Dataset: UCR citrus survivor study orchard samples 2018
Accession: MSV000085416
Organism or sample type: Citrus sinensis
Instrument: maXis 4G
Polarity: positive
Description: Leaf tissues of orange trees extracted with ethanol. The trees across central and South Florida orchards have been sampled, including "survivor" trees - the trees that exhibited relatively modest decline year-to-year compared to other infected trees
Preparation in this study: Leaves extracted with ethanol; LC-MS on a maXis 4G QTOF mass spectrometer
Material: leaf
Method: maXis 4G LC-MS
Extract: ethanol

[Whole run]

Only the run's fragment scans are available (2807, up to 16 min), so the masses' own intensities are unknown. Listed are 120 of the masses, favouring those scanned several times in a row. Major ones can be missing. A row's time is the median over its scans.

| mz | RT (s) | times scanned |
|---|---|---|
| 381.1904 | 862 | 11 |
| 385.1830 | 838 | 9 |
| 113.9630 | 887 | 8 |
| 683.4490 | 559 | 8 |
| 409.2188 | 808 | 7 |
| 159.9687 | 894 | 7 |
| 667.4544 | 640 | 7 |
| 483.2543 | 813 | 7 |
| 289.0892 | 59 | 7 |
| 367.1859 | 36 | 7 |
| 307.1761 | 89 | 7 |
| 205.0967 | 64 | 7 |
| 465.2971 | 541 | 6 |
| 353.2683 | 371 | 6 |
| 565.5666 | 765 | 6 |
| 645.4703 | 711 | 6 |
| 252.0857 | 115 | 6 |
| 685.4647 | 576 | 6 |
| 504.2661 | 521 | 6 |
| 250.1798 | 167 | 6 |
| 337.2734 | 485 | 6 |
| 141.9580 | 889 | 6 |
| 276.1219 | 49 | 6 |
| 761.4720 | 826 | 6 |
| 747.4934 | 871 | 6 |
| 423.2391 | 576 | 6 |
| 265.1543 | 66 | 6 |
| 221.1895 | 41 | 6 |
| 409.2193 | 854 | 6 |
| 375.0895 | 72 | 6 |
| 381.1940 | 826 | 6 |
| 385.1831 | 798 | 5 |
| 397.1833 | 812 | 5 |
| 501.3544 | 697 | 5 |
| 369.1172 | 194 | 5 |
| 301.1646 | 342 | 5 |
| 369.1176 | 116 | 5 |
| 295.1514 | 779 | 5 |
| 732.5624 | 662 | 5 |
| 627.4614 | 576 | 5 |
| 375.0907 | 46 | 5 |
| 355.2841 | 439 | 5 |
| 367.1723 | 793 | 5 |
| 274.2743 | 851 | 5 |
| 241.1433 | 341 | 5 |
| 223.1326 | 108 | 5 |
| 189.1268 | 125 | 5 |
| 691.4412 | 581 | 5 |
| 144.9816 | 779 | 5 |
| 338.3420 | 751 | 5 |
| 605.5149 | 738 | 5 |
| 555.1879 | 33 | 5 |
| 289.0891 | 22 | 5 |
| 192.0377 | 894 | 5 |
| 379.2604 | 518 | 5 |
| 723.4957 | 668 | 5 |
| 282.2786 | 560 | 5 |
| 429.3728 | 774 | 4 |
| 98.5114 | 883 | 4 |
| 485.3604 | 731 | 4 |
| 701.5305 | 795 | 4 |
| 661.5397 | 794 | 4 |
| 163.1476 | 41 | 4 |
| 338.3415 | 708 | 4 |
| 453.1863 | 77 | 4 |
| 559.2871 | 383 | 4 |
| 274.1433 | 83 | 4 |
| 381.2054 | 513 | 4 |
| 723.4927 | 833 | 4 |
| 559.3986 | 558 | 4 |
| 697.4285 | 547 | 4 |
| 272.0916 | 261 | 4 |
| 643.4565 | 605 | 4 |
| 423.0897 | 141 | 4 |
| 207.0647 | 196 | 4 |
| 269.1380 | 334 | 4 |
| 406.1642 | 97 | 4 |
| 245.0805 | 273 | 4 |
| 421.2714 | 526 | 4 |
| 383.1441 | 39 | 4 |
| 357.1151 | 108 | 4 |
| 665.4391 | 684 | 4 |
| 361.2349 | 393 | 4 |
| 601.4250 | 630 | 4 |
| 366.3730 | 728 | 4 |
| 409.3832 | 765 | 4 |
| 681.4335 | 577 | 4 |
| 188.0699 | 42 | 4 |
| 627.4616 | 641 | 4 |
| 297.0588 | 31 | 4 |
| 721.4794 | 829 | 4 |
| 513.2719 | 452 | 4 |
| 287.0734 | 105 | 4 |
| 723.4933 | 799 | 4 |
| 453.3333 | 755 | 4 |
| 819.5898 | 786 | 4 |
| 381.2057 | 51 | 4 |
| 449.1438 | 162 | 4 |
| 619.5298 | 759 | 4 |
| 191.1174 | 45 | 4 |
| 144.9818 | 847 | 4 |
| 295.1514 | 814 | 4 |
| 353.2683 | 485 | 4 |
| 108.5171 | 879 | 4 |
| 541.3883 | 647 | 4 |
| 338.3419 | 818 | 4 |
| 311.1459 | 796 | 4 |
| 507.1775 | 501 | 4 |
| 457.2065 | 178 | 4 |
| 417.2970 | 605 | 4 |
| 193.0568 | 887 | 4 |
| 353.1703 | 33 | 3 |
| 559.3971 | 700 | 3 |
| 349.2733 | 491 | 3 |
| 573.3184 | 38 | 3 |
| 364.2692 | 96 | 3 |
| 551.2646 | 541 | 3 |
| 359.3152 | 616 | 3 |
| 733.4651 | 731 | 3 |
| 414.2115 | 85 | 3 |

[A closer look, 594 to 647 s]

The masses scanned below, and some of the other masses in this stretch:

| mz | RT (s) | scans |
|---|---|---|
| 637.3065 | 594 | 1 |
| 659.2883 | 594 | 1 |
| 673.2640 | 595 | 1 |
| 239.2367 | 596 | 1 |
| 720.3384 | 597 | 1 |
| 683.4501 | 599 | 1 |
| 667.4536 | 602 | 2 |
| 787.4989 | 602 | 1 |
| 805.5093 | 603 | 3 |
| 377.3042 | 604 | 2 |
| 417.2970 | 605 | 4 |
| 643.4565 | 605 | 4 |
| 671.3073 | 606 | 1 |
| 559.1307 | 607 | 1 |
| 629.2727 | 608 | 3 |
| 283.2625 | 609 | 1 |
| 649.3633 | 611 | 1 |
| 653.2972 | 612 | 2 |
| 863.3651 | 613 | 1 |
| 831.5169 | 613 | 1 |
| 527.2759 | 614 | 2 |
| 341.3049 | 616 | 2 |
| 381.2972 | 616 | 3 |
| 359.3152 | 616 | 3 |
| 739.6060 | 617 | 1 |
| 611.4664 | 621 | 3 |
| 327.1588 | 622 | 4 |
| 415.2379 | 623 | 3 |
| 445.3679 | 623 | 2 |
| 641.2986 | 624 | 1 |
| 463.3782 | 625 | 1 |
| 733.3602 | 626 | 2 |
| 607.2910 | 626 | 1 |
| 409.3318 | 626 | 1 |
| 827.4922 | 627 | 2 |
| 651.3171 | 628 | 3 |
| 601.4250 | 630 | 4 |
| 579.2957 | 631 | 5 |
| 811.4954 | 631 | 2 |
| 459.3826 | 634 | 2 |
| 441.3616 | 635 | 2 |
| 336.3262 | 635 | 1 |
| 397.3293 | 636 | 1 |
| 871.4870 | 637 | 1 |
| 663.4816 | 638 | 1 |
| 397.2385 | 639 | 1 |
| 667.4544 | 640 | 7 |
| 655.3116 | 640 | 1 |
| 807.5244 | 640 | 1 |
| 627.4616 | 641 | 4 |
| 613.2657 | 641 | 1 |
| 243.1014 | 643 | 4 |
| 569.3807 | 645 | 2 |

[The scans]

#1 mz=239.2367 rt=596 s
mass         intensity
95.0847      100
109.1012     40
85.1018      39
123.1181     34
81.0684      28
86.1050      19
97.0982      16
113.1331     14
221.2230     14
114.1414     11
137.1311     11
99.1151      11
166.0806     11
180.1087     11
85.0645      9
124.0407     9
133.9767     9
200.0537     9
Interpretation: The ion is C16H31O+. Confidence 0.98.
Peaks: 85.0645 C5H9O+ | 85.1018 C6H13+ | 95.0847 C7H11+ | 109.1012 C8H13+ | 137.1311 C10H17+

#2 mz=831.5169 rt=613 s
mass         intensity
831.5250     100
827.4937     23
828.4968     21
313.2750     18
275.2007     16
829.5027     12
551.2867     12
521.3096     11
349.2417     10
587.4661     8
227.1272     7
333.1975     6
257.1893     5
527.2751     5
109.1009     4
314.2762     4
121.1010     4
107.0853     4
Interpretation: Low-mass fragments fit 121.1010 C9H13+, 109.1009 C8H13+, 107.0853 C8H11+.

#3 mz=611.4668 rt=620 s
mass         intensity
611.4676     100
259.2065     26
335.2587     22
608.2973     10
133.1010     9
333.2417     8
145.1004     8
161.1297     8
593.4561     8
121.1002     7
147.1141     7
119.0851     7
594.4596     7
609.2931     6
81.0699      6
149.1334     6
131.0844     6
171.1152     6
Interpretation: The ion is C39H63O5+. A better scan would help confirm this.

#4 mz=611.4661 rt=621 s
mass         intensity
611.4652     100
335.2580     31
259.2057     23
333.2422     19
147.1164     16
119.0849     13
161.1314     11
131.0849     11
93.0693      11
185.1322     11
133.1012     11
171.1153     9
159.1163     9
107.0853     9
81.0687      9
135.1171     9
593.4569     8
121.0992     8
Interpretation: The ion is C39H63O5+. Confidence 0.99.
Peaks: 81.0687 C6H9+ | 93.0693 C7H9+ | 107.0853 C8H11+ | 119.0849 C9H11+ | 131.0849 C10H11+ | 133.1012 C10H13+ | 135.1171 C10H15+ | 147.1164 C11H15+ | 159.1163 C12H15+ | 161.1314 C12H17+ | 171.1153 C13H15+ | 185.1322 C14H17+ | 259.2057 C18H27O+ | 333.2422 C21H33O3+ | 335.2580 C21H35O3+ | 611.4652 precursor

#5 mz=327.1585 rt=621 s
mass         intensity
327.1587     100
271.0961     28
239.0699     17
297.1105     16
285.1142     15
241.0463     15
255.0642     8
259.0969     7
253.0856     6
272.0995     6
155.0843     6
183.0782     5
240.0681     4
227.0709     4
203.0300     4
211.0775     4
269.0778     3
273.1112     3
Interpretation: Ion C20H23O4+, likely [M+H]+ of C20H22O4; structure open. A better scan would help confirm this. Confidence 0.84.
Peaks: 155.0843 C12H11+ | 239.0699 C15H11O3+ | 253.0856 C16H13O3+ | 255.0642 C15H11O4+ | 271.0961 C16H15O4+ | 273.1112 C16H17O4+ | 297.1105 C18H17O4+ | 327.1587 precursor
Chance of each structure for C20H22O4 [M+H]+: Dentatin, C=CC(C)(C)c1c2c(c(OC)c3ccc(=O)oc13)C=CC(C)(C)O2 0.42 | C=CC(C)(C)c1c(OC)c2c(c3ccc(=O)oc13)OC(C)(C)C=C2 0.06 | something else 0.52

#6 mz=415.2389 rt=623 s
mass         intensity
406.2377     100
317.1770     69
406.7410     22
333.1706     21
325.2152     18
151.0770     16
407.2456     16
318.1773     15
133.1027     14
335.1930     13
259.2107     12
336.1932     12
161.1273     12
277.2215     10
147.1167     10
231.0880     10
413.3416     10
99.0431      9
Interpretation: Low-mass fragments fit 147.1167 C11H15+.

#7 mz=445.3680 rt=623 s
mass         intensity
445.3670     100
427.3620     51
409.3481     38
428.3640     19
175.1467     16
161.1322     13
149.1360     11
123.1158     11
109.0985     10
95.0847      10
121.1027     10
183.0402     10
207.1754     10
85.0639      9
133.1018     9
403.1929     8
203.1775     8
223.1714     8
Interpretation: The ion is C29H49O3+. A better scan would help confirm this.

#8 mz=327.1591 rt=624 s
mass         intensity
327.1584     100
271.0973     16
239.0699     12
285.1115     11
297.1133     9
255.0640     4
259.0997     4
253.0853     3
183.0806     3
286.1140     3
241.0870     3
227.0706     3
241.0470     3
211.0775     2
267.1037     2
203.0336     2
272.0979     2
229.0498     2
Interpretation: The ion is C20H23O4+. A better scan would help confirm this.

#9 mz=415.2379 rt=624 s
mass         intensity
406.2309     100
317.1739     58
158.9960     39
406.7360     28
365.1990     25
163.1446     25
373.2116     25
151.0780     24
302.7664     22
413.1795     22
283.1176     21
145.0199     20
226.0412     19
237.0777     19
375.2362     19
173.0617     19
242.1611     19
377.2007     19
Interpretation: No annotation.

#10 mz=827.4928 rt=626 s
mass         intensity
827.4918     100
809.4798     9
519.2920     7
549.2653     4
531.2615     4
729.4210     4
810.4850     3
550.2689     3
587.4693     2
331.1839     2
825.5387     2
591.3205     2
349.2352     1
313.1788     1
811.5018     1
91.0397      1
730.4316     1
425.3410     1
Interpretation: Mass differences fit H2O to 809.4798.

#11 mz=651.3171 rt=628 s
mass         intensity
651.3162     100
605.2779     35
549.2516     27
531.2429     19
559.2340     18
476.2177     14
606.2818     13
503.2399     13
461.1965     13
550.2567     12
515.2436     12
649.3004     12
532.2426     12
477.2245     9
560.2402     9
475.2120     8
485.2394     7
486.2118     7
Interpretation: Ion C38H43N4O6+, likely [M+H]+ of C38H42N4O6; structure open. Confidence 0.91. Likely class: Tetrapyrroles and derivatives.
Peaks: 461.1965 C29H25N4O2+ | 475.2120 C30H27N4O2+ | 477.2245 C29H33O6+ | 485.2394 C25H33N4O6+ | 486.2118 C29H30N2O5+• | 503.2399 C31H35O6+ | 532.2426 C30H34N3O6+ | 559.2340 C36H33NO5+• | 651.3162 precursor

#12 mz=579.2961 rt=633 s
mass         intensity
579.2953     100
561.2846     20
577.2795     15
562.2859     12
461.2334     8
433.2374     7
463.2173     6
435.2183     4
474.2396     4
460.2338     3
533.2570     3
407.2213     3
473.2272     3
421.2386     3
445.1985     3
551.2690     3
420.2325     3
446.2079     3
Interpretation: Ion formula probably C35H39N4O4+. Confidence 0.57.
Peaks: 433.2374 C29H29N4+ | 435.2183 C30H29NO2+• | 445.1985 C26H27N3O4+• | 460.2338 C28H32N2O4+• | 473.2272 C28H31N3O4+• | 561.2846 C35H37N4O3+ | 579.2953 precursor

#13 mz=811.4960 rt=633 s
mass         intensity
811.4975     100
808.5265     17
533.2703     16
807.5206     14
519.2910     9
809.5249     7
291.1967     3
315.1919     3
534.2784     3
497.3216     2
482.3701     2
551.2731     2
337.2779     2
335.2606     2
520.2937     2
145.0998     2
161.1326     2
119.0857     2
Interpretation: Ion formula probably C45H72NaO11+.

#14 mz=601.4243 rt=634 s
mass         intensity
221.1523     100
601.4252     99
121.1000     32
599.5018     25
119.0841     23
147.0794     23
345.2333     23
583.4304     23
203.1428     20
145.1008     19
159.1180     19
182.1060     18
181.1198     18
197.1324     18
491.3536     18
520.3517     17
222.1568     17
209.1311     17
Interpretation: Ion formula probably C40H57O4+.

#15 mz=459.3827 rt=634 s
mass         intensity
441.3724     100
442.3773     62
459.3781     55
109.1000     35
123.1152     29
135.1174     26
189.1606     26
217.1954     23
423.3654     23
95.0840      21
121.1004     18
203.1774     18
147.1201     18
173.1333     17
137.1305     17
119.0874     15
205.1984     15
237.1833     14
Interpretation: Mass differences fit H2O to 441.3724. Low-mass fragments fit 121.1004 C9H13+.

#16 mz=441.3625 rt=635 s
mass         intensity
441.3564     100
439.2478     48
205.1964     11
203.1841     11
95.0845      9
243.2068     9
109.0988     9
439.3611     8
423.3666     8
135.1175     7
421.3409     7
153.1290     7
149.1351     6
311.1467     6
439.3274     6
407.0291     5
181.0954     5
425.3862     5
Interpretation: Low-mass fragments fit 95.0845 C7H11+.

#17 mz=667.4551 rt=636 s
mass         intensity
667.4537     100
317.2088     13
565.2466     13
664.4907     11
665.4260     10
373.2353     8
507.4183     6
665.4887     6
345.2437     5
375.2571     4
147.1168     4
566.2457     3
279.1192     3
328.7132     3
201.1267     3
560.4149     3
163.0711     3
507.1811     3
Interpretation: Ion formula probably C39H64NaO7+. A better scan would help confirm this.

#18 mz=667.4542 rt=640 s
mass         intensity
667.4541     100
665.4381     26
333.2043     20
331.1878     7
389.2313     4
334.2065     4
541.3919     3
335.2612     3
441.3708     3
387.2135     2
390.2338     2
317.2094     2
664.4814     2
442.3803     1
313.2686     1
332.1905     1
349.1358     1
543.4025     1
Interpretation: Ion formula probably C39H64NaO7+. A better scan would help confirm this.

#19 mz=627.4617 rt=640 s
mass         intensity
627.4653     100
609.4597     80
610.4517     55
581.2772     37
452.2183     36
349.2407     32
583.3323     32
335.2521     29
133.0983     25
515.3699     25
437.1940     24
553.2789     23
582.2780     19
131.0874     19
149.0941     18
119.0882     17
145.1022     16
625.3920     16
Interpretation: No annotation.

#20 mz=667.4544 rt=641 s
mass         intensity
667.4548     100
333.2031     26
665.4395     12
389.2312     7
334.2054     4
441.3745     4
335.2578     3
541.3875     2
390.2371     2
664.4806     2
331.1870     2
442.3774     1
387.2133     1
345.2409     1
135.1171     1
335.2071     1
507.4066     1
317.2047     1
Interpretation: Ion formula probably C39H64NaO7+. A better scan would help confirm this. Confidence 0.73.
Peaks: 135.1171 C10H15+ | 331.1870 C18H28NaO4+ | 333.2031 C18H30NaO4+ | 335.2578 C21H35O3+ | 345.2409 C22H33O3+ | 387.2133 C21H32NaO5+ | 389.2312 C23H33O5+ | 541.3875 C34H53O5+ | 667.4548 precursor

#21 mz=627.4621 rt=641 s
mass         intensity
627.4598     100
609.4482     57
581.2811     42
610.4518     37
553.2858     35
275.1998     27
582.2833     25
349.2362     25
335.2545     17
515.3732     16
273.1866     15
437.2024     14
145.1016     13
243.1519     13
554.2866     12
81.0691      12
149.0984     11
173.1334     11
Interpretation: Ion formula probably C39H63O6+. A better scan would help confirm this.

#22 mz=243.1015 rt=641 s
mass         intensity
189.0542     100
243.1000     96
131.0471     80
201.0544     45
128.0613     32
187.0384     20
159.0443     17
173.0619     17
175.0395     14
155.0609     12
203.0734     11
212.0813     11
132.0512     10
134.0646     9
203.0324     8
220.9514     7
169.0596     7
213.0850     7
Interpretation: The ion is C15H15O3+. A better scan would help confirm this. Confidence 0.96.
Peaks: 128.0613 C10H8+• | 159.0443 C10H7O2+ | 187.0384 C11H7O3+ | 189.0542 C11H9O3+ | 201.0544 C12H9O3+ | 243.1000 precursor

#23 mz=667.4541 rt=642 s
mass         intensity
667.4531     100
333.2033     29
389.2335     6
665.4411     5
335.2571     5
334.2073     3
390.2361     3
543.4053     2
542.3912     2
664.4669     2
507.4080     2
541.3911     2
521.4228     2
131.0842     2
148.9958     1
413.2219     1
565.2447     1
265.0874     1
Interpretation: Ion formula probably C39H64NaO7+. A better scan would help confirm this. Confidence 0.76.
Peaks: 131.0842 C10H11+ | 333.2033 C18H30NaO4+ | 335.2571 C21H35O3+ | 667.4531 precursor

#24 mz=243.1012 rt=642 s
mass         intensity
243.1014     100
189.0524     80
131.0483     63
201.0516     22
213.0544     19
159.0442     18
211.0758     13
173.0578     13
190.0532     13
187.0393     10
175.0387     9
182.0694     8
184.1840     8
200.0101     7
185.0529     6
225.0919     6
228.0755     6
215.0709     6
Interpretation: The ion is C15H15O3+. A better scan would help confirm this.

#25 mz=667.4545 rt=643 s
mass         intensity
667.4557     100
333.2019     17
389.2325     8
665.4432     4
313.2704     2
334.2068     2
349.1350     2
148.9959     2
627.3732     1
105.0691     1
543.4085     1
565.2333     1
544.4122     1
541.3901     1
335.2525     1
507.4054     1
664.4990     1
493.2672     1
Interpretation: Ion formula probably C39H64NaO7+. A better scan would help confirm this. Confidence 0.67.
Peaks: 105.0691 C8H9+ | 333.2019 C18H30NaO4+ | 667.4557 precursor

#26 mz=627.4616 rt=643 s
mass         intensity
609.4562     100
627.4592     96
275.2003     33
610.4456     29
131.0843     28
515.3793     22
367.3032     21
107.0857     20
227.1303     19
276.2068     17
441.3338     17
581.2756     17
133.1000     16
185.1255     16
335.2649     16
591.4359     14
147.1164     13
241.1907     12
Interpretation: Ion formula probably C39H63O6+.

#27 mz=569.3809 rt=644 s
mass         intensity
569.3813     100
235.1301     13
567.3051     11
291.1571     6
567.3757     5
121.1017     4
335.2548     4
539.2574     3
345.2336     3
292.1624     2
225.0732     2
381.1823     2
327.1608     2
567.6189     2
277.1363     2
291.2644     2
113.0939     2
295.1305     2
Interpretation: The ion is C33H54NaO6+. Another ion of the same compound would help confirm this.

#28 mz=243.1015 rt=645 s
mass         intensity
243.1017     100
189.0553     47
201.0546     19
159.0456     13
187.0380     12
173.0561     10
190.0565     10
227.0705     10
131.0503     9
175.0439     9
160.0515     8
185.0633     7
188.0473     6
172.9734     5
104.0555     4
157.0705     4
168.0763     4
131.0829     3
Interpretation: The ion is C15H15O3+.

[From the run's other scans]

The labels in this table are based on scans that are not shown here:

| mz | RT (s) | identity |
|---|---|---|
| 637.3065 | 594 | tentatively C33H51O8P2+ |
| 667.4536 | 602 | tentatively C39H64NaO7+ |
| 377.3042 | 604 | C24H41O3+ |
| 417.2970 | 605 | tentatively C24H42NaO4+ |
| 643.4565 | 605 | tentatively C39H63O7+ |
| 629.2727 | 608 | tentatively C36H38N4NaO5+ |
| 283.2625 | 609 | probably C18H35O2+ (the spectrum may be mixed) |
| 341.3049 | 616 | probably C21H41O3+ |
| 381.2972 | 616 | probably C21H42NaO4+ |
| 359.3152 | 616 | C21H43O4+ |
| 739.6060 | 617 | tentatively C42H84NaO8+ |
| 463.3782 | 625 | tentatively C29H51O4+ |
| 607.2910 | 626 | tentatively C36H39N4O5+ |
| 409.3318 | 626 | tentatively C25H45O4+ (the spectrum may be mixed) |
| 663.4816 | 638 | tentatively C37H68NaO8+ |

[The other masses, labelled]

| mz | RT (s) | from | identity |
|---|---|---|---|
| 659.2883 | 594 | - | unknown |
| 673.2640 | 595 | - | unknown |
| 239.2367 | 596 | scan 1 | C16H31O+ |
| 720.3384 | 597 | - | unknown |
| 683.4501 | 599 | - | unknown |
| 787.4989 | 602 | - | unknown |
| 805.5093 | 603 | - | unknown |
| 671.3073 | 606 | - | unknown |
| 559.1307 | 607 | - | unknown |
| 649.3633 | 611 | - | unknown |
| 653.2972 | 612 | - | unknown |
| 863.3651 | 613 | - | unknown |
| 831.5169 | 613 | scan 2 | unknown |
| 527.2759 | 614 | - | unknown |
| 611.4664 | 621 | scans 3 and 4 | probably C39H63O5+ |
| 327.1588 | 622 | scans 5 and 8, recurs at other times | probably C20H22O4 [M+H]+ (perhaps background, or a peak's tail) |
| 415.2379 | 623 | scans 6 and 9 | unknown |
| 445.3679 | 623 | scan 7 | probably C29H49O3+ |
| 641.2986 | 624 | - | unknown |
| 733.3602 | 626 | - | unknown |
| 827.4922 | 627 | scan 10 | unknown |
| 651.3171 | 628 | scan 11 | probably C38H42N4O6 [M+H]+ |
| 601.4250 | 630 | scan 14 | tentatively C40H57O4+ |
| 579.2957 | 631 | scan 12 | tentatively C35H39N4O4+ |
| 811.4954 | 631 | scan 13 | tentatively C45H72NaO11+ |
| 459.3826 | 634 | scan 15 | unknown |
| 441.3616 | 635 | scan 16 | unknown |
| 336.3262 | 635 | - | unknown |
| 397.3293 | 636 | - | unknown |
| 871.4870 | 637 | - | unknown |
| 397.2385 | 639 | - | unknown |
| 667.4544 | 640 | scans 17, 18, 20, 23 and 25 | tentatively C39H64NaO7+ |
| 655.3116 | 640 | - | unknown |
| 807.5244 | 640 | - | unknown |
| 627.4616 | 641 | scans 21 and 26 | tentatively C39H63O6+ |
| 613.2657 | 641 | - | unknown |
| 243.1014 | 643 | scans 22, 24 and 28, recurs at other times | probably C15H15O3+ (perhaps background, or a peak's tail) |
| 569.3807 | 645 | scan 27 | probably C33H54NaO6+ |